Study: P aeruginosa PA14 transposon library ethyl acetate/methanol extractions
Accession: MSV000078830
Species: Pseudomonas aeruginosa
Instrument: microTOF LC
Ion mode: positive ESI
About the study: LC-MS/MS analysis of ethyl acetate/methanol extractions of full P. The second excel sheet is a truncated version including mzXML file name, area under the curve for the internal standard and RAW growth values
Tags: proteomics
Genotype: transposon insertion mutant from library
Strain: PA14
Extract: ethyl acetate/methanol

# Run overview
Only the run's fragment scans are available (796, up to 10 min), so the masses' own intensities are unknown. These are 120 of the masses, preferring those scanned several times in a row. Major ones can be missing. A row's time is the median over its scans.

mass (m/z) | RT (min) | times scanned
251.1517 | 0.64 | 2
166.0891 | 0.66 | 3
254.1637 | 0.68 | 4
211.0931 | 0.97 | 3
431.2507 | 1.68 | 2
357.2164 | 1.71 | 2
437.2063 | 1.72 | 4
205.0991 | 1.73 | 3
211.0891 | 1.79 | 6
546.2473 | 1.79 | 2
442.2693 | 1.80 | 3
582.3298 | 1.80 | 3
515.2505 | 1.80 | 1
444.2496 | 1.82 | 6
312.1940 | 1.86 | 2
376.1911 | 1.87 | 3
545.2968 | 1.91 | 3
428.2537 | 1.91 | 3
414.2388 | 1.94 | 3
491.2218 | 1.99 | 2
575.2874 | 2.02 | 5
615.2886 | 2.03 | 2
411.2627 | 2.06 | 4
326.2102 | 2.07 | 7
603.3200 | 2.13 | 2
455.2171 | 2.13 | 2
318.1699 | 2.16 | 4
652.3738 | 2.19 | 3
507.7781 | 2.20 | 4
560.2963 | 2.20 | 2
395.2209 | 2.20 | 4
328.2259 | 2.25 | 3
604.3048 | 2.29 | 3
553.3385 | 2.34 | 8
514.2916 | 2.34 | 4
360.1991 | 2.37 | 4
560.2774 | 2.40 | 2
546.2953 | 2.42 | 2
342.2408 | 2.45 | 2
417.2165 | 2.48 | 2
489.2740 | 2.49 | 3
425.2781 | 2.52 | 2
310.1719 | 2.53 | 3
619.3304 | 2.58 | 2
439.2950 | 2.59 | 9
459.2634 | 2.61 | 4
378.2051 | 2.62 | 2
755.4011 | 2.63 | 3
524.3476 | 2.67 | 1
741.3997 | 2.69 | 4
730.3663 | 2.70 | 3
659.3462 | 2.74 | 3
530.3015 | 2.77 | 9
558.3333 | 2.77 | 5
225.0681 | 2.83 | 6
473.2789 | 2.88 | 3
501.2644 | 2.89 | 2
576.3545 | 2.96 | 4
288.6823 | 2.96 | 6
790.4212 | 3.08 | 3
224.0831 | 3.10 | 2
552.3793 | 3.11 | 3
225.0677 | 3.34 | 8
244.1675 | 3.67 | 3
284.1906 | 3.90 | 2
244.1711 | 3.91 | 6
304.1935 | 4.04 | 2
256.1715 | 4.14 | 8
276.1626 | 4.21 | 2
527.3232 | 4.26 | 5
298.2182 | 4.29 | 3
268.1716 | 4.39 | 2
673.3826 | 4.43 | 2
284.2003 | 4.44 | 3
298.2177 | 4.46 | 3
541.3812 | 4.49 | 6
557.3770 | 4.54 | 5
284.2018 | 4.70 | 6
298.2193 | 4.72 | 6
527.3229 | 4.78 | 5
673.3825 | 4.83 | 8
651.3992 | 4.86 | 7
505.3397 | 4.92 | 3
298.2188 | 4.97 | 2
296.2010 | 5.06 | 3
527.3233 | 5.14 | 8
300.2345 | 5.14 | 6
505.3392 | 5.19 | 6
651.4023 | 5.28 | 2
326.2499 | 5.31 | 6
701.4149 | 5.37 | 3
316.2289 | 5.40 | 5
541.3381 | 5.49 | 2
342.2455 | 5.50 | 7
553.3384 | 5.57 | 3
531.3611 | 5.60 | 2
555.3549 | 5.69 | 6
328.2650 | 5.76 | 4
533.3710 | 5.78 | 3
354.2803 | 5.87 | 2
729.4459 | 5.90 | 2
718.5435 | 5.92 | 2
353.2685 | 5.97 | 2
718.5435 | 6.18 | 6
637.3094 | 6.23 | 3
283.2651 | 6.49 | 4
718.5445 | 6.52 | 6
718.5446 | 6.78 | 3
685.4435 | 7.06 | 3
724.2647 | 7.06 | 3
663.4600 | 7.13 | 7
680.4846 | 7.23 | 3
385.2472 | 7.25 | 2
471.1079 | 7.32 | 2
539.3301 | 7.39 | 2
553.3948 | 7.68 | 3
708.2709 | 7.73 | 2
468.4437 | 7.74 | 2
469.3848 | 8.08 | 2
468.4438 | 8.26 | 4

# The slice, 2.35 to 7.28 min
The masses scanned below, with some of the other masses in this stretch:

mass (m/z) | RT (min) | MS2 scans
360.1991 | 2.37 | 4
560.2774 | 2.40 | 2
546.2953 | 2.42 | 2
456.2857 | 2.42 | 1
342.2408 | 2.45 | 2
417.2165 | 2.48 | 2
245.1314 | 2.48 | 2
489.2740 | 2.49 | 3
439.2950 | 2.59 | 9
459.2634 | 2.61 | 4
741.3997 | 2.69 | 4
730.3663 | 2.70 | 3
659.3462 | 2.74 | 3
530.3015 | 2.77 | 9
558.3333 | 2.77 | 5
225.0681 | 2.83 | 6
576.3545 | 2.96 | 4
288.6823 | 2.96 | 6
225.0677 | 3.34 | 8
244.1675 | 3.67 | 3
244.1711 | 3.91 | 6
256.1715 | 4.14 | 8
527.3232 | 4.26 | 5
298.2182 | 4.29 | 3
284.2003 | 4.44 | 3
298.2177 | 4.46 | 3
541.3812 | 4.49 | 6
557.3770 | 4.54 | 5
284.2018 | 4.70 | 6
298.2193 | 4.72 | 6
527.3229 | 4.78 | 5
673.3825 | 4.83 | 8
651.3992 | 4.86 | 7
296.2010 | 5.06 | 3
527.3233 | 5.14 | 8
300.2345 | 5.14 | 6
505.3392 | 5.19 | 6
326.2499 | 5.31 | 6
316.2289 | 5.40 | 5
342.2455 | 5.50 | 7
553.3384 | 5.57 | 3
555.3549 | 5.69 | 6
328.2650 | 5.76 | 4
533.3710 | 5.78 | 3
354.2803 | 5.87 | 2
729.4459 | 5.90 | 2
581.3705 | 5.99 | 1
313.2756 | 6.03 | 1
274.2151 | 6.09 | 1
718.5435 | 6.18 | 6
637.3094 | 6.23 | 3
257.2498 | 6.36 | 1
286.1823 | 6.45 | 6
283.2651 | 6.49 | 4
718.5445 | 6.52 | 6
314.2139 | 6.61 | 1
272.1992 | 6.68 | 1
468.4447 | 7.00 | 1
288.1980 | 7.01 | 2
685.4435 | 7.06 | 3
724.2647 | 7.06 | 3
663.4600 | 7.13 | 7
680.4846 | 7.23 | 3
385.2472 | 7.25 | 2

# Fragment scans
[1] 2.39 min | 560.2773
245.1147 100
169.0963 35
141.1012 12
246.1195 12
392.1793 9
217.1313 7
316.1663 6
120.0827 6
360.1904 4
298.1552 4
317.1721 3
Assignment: Fragment formulas: 169.0963 C8H13N2O2+, 141.1012 C7H13N2O+. Likely CC(N)C(=O)N1CCCC1C(=O)NC(Cc1ccccc1)C(=O)N1CCCC1C(=O)NC(CCC(=O)O)C(=O)O or a close isomer (C27H37N5O8, [M+H]+).

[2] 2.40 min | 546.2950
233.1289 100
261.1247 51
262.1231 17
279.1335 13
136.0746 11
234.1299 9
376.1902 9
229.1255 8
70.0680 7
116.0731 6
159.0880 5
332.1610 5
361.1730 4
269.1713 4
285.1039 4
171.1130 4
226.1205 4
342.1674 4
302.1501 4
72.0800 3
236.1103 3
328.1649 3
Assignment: Assigned ions: 279.1335 C14H19N2O4+, 262.1231 C18H16NO+, 233.1289 C13H17N2O2+. Tentatively CC(N)C(=O)NC(C(=O)N1CCCC1C(=O)NC(Cc1ccc(O)cc1)C(=O)N1CCCC1C(=O)O)C(C)C or a related isomer (C27H39N5O7, [M+H]+).

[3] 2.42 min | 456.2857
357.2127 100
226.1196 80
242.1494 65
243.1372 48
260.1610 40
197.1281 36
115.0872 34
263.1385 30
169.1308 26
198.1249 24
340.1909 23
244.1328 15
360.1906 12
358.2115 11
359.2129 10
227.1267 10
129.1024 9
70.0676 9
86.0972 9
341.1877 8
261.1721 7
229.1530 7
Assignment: Likely formula C21H37N5O6 ([M+H]+, ion C21H38N5O6+). This scan alone may not settle the call.
Chance of each structure for C21H37N5O6 [M+H]+:
CC(C)CC(NC(=O)C(CCC(N)=O)NC(=O)C1CCCN1C(=O)C(N)C(C)C)C(=O)O (in silico), p=0.12
CCC(C)C(NC(=O)C(CCC(N)=O)NC(=O)C1CCCN1C(=O)C(N)C(C)C)C(=O)O (in silico), p=0.04
none of these, p=0.84

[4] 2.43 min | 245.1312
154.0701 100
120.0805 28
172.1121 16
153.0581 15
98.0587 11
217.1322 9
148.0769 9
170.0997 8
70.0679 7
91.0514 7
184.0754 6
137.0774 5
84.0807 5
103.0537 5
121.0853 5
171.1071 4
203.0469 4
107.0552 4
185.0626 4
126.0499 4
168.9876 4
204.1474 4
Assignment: Best ion formula, uncertain: C14H17N2O2+. This scan alone may not settle the call. Much of the strong signal is not assigned to this ion.

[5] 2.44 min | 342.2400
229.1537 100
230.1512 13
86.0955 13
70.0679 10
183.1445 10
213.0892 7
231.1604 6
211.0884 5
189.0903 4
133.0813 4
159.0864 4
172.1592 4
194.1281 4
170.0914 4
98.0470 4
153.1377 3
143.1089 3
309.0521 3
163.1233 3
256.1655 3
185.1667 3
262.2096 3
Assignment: Assigned ions: 229.1537 C11H21N2O3+, 213.0892 C9H13N2O4+, 86.0955 C5H12N+. Tentatively diprotin A, CCC(C)C(N)C(=O)N1CCCC1C(=O)NC(C(=O)O)C(C)CC or a related isomer (C17H31N3O4, [M+H]+). Likely class: Carboxylic acids and derivatives.
Chance of each structure for C17H31N3O4 [M+H]+:
diprotin A, CCC(C)C(N)C(=O)N1CCCC1C(=O)NC(C(=O)O)C(C)CC, p=0.35
Ile-Pro-Leu, CCC(C)C(N)C(=O)N1CCCC1C(=O)NC(CC(C)C)C(=O)O, p=0.03
none of these, p=0.62

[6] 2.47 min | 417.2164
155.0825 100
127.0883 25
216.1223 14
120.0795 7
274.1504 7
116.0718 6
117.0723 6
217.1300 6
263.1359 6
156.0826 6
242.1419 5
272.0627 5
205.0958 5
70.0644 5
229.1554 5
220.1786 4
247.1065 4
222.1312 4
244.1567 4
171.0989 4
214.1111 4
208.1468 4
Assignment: Likely formula C21H28N4O5 ([M+H]+, ion C21H29N4O5+). This scan alone may not settle the call.
Chance of each structure for C21H28N4O5 [M+H]+:
NCC(=O)N1CCCC1C(=O)NC(Cc1ccccc1)C(=O)N1CCCC1C(=O)O (in silico), p=0.17
none of these, p=0.83

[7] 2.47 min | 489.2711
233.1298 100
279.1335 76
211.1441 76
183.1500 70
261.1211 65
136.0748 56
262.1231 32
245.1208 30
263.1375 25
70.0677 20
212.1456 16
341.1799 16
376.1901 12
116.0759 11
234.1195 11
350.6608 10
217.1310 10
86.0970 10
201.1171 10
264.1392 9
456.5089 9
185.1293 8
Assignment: Assigned ions: 279.1335 C14H19N2O4+, 211.1441 C11H19N2O2+, 183.1500 C10H19N2O+. Tentatively CC(C)CC(N)C(=O)N1CCCC1C(=O)NC(Cc1ccc(O)cc1)C(=O)N1CCCC1C(=O)O or a related isomer (C25H36N4O6, [M+H]+).
Chance of each structure for C25H36N4O6 [M+H]+:
CC(C)CC(N)C(=O)N1CCCC1C(=O)NC(Cc1ccc(O)cc1)C(=O)N1CCCC1C(=O)O, p=0.38
CCC(C)C(N)C(=O)N1CCCC1C(=O)NC(Cc1ccc(O)cc1)C(=O)N1CCCC1C(=O)O (in silico), p=0.06
none of these, p=0.56

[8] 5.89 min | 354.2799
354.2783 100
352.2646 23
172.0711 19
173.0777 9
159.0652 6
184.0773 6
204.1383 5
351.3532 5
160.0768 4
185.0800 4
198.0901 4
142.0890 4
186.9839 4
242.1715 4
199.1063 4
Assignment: Best ion formula, uncertain: C24H36NO+. This scan alone may not settle the call.

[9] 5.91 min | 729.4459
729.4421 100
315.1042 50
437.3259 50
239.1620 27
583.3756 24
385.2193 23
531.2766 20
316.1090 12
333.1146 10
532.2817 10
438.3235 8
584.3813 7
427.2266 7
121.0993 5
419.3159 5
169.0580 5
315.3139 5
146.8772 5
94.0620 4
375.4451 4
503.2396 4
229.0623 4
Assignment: Likely formula C36H66O13 ([M+Na]+, ion C36H66NaO13+).
Chance of each structure for C36H66O13 [M+Na]+:
CCCCCCCCCC(CC(=O)O)OC(=O)CC(CCCCCCCCC)OC1OC(C)C(O)C(O)C1OC1OC(C)C(O)C(O)C1O, p=0.48
none of these, p=0.52

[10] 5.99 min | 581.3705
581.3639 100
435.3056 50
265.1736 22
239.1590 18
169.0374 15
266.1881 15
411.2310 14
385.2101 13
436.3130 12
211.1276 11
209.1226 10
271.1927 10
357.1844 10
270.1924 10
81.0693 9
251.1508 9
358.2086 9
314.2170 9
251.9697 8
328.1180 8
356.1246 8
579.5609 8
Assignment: Likely formula C30H54O9 ([M+Na]+, ion C30H54NaO9+). This scan alone may not settle the call.
Chance of each structure for C30H54O9 [M+Na]+:
CCCCCCCC=CC(CC(=O)O)OC(=O)CC(CCCCCCCCC)OC1OC(C)C(O)C(O)C1O (in silico), p=0.09
CCCCCCC=CCCCC(CC(=O)OC(CCCCCCC)CC(=O)O)OC1OC(C)C(O)C(O)C1O, p=0.04
none of these, p=0.87

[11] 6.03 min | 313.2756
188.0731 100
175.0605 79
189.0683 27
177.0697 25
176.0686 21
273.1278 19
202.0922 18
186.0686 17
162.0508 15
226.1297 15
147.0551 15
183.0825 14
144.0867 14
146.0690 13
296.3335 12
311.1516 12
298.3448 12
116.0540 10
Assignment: Best ion formula, uncertain: C19H37O3+. Possibly formed in the source. Much of the strong signal is not assigned to this ion.

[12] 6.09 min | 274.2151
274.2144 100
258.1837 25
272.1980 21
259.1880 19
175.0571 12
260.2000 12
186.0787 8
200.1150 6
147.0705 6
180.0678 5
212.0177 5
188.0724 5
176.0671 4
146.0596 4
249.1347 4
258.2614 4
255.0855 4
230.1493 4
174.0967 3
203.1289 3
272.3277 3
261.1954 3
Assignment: Ion formula C18H28NO+; adduct and structure open. This scan alone may not settle the call.

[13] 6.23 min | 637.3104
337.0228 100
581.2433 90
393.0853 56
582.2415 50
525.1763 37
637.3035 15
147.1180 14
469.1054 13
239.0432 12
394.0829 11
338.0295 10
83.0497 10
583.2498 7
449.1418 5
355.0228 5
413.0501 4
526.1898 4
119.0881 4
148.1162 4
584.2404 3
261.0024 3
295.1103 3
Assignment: Fragments: 581.2433 C29H43O8P2+, 525.1763 C25H35O8P2+, 393.0853 C15H23O8P2+, 147.1180 C11H15+. Best ion formula, uncertain: C33H51O8P2+.
Chance of each structure for C33H50O8P2 [M+H]+:
CC(C)(C)c1ccc(OP2(=O)OCC3(CO2)COP(=O)(Oc2ccc(C(C)(C)C)cc2C(C)(C)C)OC3)c(C(C)(C)C)c1, p=0.47
none of these, p=0.53

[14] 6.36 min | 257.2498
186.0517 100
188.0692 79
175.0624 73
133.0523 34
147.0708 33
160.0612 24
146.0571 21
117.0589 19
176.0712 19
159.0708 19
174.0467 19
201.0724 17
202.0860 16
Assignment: Best ion formula, uncertain: C16H33O2+. This scan alone may not settle the call. Much of the strong signal is not assigned to this ion.

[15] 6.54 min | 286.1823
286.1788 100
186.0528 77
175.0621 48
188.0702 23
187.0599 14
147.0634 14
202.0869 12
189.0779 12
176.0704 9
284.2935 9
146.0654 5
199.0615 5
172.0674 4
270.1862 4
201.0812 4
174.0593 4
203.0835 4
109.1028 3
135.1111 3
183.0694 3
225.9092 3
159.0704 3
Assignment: Probably not a sample metabolite as such: calcium adduct ion, CaC15H29NNa+.

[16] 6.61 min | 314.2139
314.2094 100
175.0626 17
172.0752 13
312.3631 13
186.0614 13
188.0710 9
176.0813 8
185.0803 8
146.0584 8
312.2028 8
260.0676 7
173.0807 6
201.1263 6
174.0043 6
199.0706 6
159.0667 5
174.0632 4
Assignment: Best ion formula, uncertain: C20H28NO2+. This scan alone may not settle the call.

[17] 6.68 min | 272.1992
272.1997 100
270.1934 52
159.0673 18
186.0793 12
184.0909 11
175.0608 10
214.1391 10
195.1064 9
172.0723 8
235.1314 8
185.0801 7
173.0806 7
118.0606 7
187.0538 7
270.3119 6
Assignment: Best ion formula, uncertain: C18H26NO+. This scan alone may not settle the call.

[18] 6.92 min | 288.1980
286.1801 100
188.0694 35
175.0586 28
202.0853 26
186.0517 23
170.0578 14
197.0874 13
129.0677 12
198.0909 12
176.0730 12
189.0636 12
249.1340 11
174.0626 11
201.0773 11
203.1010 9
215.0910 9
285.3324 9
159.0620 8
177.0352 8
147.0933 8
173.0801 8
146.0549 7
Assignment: Fragments: 202.0853 C12H12NO2+, 188.0694 C11H10NO2+. Best ion formula, uncertain: C18H26NO2+.

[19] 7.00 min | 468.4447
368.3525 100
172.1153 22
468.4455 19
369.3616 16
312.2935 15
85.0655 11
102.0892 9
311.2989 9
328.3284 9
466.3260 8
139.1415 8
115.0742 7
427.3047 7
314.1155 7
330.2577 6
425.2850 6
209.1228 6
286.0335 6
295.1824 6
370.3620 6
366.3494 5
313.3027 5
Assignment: Tentatively CCCCCCCCCCCCCCCCCC(=O)OCCN1C(C)(C)CC(O)CC1(C)C or a related isomer (C29H57NO3, [M+H]+). This scan alone may not settle the call.

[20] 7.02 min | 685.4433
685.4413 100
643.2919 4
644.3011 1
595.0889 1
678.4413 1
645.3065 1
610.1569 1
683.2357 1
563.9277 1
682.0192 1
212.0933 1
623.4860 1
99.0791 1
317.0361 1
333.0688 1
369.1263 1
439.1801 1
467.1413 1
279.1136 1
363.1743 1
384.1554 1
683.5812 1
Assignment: Ion formula C42H63NaO4P+; adduct and structure open. This ion alone may not settle the call.

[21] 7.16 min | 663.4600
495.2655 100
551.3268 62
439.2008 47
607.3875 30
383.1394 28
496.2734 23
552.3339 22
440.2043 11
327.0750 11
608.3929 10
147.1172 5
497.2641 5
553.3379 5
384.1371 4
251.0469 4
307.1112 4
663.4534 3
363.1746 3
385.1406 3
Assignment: Fragments: 551.3268 C34H48O4P+, 495.2655 C30H40O4P+. [M+H]+ of C42H63O4P, probably Tris(2,4-di-tert-butylphenyl)phosphate, CC(C)(C)c1ccc(OP(=O)(Oc2ccc(C(C)(C)C)cc2C(C)(C)C)Oc2ccc(C(C)(C)C)cc2C(C)(C)C)c(C(C)(C)C)c1. Likely class: Organic phosphoric acids and derivatives.
Chance of each structure for C42H63O4P [M+H]+:
Tris(2,4-di-tert-butylphenyl)phosphate, CC(C)(C)c1ccc(OP(=O)(Oc2ccc(C(C)(C)C)cc2C(C)(C)C)Oc2ccc(C(C)(C)C)cc2C(C)(C)C)c(C(C)(C)C)c1, p=0.83
none of these, p=0.17

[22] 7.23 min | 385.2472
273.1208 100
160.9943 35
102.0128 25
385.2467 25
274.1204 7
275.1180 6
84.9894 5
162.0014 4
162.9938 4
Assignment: Likely formula C19H36N4S2 ([M+H]+, ion C19H37N4S2+).
Chance of each structure for C19H36N4S2 [M+H]+:
4,6-bis(octylsulfanyl)-1,3,5-triazin-2-amine, CCCCCCCCSc1nc(N)nc(SCCCCCCCC)n1, p=0.23
6-(dioctylamino)-1H-1,3,5-triazine-2,4-dithione, CCCCCCCCN(CCCCCCCC)c1nc(=S)[nH]c(=S)[nH]1, p=0.09
CCCCC(CC)CSc1nc(N)nc(SCC(CC)CCCC)n1 (in silico), p=0.07
6-[bis(2-ethylhexyl)amino]-1H-1,3,5-triazine-2,4-dithione, CCCCC(CC)CN(CC(CC)CCCC)c1nc(=S)[nH]c(=S)[nH]1, p=0.03
none of these, p=0.58

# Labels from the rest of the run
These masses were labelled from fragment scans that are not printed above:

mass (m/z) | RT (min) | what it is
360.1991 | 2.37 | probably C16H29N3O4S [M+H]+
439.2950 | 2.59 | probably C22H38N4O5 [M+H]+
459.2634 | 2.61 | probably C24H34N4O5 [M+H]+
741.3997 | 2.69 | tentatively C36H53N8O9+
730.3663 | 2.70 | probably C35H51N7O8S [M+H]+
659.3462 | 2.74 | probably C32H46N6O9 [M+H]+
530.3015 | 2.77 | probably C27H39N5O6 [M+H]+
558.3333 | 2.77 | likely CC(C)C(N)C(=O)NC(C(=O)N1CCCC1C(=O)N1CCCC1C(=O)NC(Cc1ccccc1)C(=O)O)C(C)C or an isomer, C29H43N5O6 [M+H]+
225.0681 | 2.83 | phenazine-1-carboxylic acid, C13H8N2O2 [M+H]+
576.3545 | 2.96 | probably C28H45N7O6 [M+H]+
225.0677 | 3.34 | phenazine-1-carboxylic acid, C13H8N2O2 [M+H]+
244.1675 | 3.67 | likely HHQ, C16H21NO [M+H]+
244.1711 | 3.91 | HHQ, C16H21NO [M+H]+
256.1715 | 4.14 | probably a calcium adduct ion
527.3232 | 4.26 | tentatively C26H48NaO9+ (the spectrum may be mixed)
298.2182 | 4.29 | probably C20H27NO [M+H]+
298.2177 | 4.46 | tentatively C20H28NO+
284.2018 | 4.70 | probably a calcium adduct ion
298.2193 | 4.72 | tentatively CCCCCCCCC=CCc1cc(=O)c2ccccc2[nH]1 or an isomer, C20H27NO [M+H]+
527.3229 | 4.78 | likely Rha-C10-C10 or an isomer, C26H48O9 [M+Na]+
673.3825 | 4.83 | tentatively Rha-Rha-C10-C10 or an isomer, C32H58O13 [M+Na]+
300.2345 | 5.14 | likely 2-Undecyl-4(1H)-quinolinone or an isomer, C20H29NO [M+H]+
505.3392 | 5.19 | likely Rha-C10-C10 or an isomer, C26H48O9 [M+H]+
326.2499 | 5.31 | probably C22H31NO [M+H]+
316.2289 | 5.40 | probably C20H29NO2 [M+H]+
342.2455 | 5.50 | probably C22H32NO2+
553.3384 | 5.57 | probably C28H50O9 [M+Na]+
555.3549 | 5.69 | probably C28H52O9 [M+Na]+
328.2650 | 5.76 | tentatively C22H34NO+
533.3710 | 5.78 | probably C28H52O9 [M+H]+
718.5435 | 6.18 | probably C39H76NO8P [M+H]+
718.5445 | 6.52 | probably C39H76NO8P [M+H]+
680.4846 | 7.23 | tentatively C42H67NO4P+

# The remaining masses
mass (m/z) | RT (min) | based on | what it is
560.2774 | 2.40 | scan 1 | likely CC(N)C(=O)N1CCCC1C(=O)NC(Cc1ccccc1)C(=O)N1CCCC1C(=O)NC(CCC(=O)O)C(=O)O or an isomer, C27H37N5O8 [M+H]+
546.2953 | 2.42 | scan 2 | tentatively CC(N)C(=O)NC(C(=O)N1CCCC1C(=O)NC(Cc1ccc(O)cc1)C(=O)N1CCCC1C(=O)O)C(C)C or an isomer, C27H39N5O7 [M+H]+
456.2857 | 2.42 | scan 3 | probably C21H37N5O6 [M+H]+
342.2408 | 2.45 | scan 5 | tentatively diprotin A or an isomer, C17H31N3O4 [M+H]+
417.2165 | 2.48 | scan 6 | probably C21H28N4O5 [M+H]+
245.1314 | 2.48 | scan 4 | tentatively C14H17N2O2+ (the spectrum may be mixed)
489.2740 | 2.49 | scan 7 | tentatively CC(C)CC(N)C(=O)N1CCCC1C(=O)NC(Cc1ccc(O)cc1)C(=O)N1CCCC1C(=O)O or an isomer, C25H36N4O6 [M+H]+
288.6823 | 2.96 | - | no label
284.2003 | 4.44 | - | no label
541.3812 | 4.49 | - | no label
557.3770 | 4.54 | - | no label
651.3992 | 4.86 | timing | probably [M+H]+ of the molecule that gives 673.3825 (tentatively Rha-Rha-C10-C10 or an isomer)
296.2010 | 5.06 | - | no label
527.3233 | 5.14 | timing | probably [M+Na]+ of the molecule that gives 505.3392 (likely Rha-C10-C10 or an isomer)
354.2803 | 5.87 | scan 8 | tentatively C24H36NO+
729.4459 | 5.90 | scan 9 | probably C36H66O13 [M+Na]+
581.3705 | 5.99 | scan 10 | probably C30H54O9 [M+Na]+
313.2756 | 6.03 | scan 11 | tentatively C19H37O3+ (the spectrum may be mixed)
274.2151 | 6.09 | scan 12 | probably C18H28NO+
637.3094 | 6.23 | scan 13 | tentatively C33H51O8P2+
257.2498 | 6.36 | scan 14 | tentatively C16H33O2+ (the spectrum may be mixed)
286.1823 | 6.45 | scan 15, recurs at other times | probably a calcium adduct ion (perhaps background, or a peak's tail)
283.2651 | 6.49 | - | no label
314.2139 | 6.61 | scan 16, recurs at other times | tentatively C20H28NO2+ (perhaps background, or a peak's tail)
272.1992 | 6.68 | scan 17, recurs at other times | tentatively C18H26NO+ (perhaps background, or a peak's tail)
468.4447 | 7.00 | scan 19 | tentatively CCCCCCCCCCCCCCCCCC(=O)OCCN1C(C)(C)CC(O)CC1(C)C or an isomer, C29H57NO3 [M+H]+, usually a lab contaminant
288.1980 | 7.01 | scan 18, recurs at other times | tentatively C18H26NO2+ (perhaps background, or a peak's tail)
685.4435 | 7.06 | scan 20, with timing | probably [M+Na]+ of the molecule that gives 663.4600 (likely Tris(2,4-di-tert-butylphenyl)phosphate), usually a lab contaminant
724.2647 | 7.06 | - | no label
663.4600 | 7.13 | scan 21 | likely Tris(2,4-di-tert-butylphenyl)phosphate, C42H63O4P [M+H]+, usually a lab contaminant
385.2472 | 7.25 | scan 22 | probably C19H36N4S2 [M+H]+

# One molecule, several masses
- At 4.83 min, 2 masses probably come from one molecule, tentatively Rha-Rha-C10-C10 or an isomer (C32H58O13): 673.3825 [M+Na]+ and 651.3992 [M+H]+.
- At 5.19 min, 2 masses probably come from one molecule, likely Rha-C10-C10 or an isomer (C26H48O9): 505.3392 [M+H]+ and 527.3233 [M+Na]+.
- At 7.13 min, 2 masses probably come from one molecule, likely Tris(2,4-di-tert-butylphenyl)phosphate (C42H63O4P), usually a lab contaminant: 663.4600 [M+H]+ and 685.4435 [M+Na]+.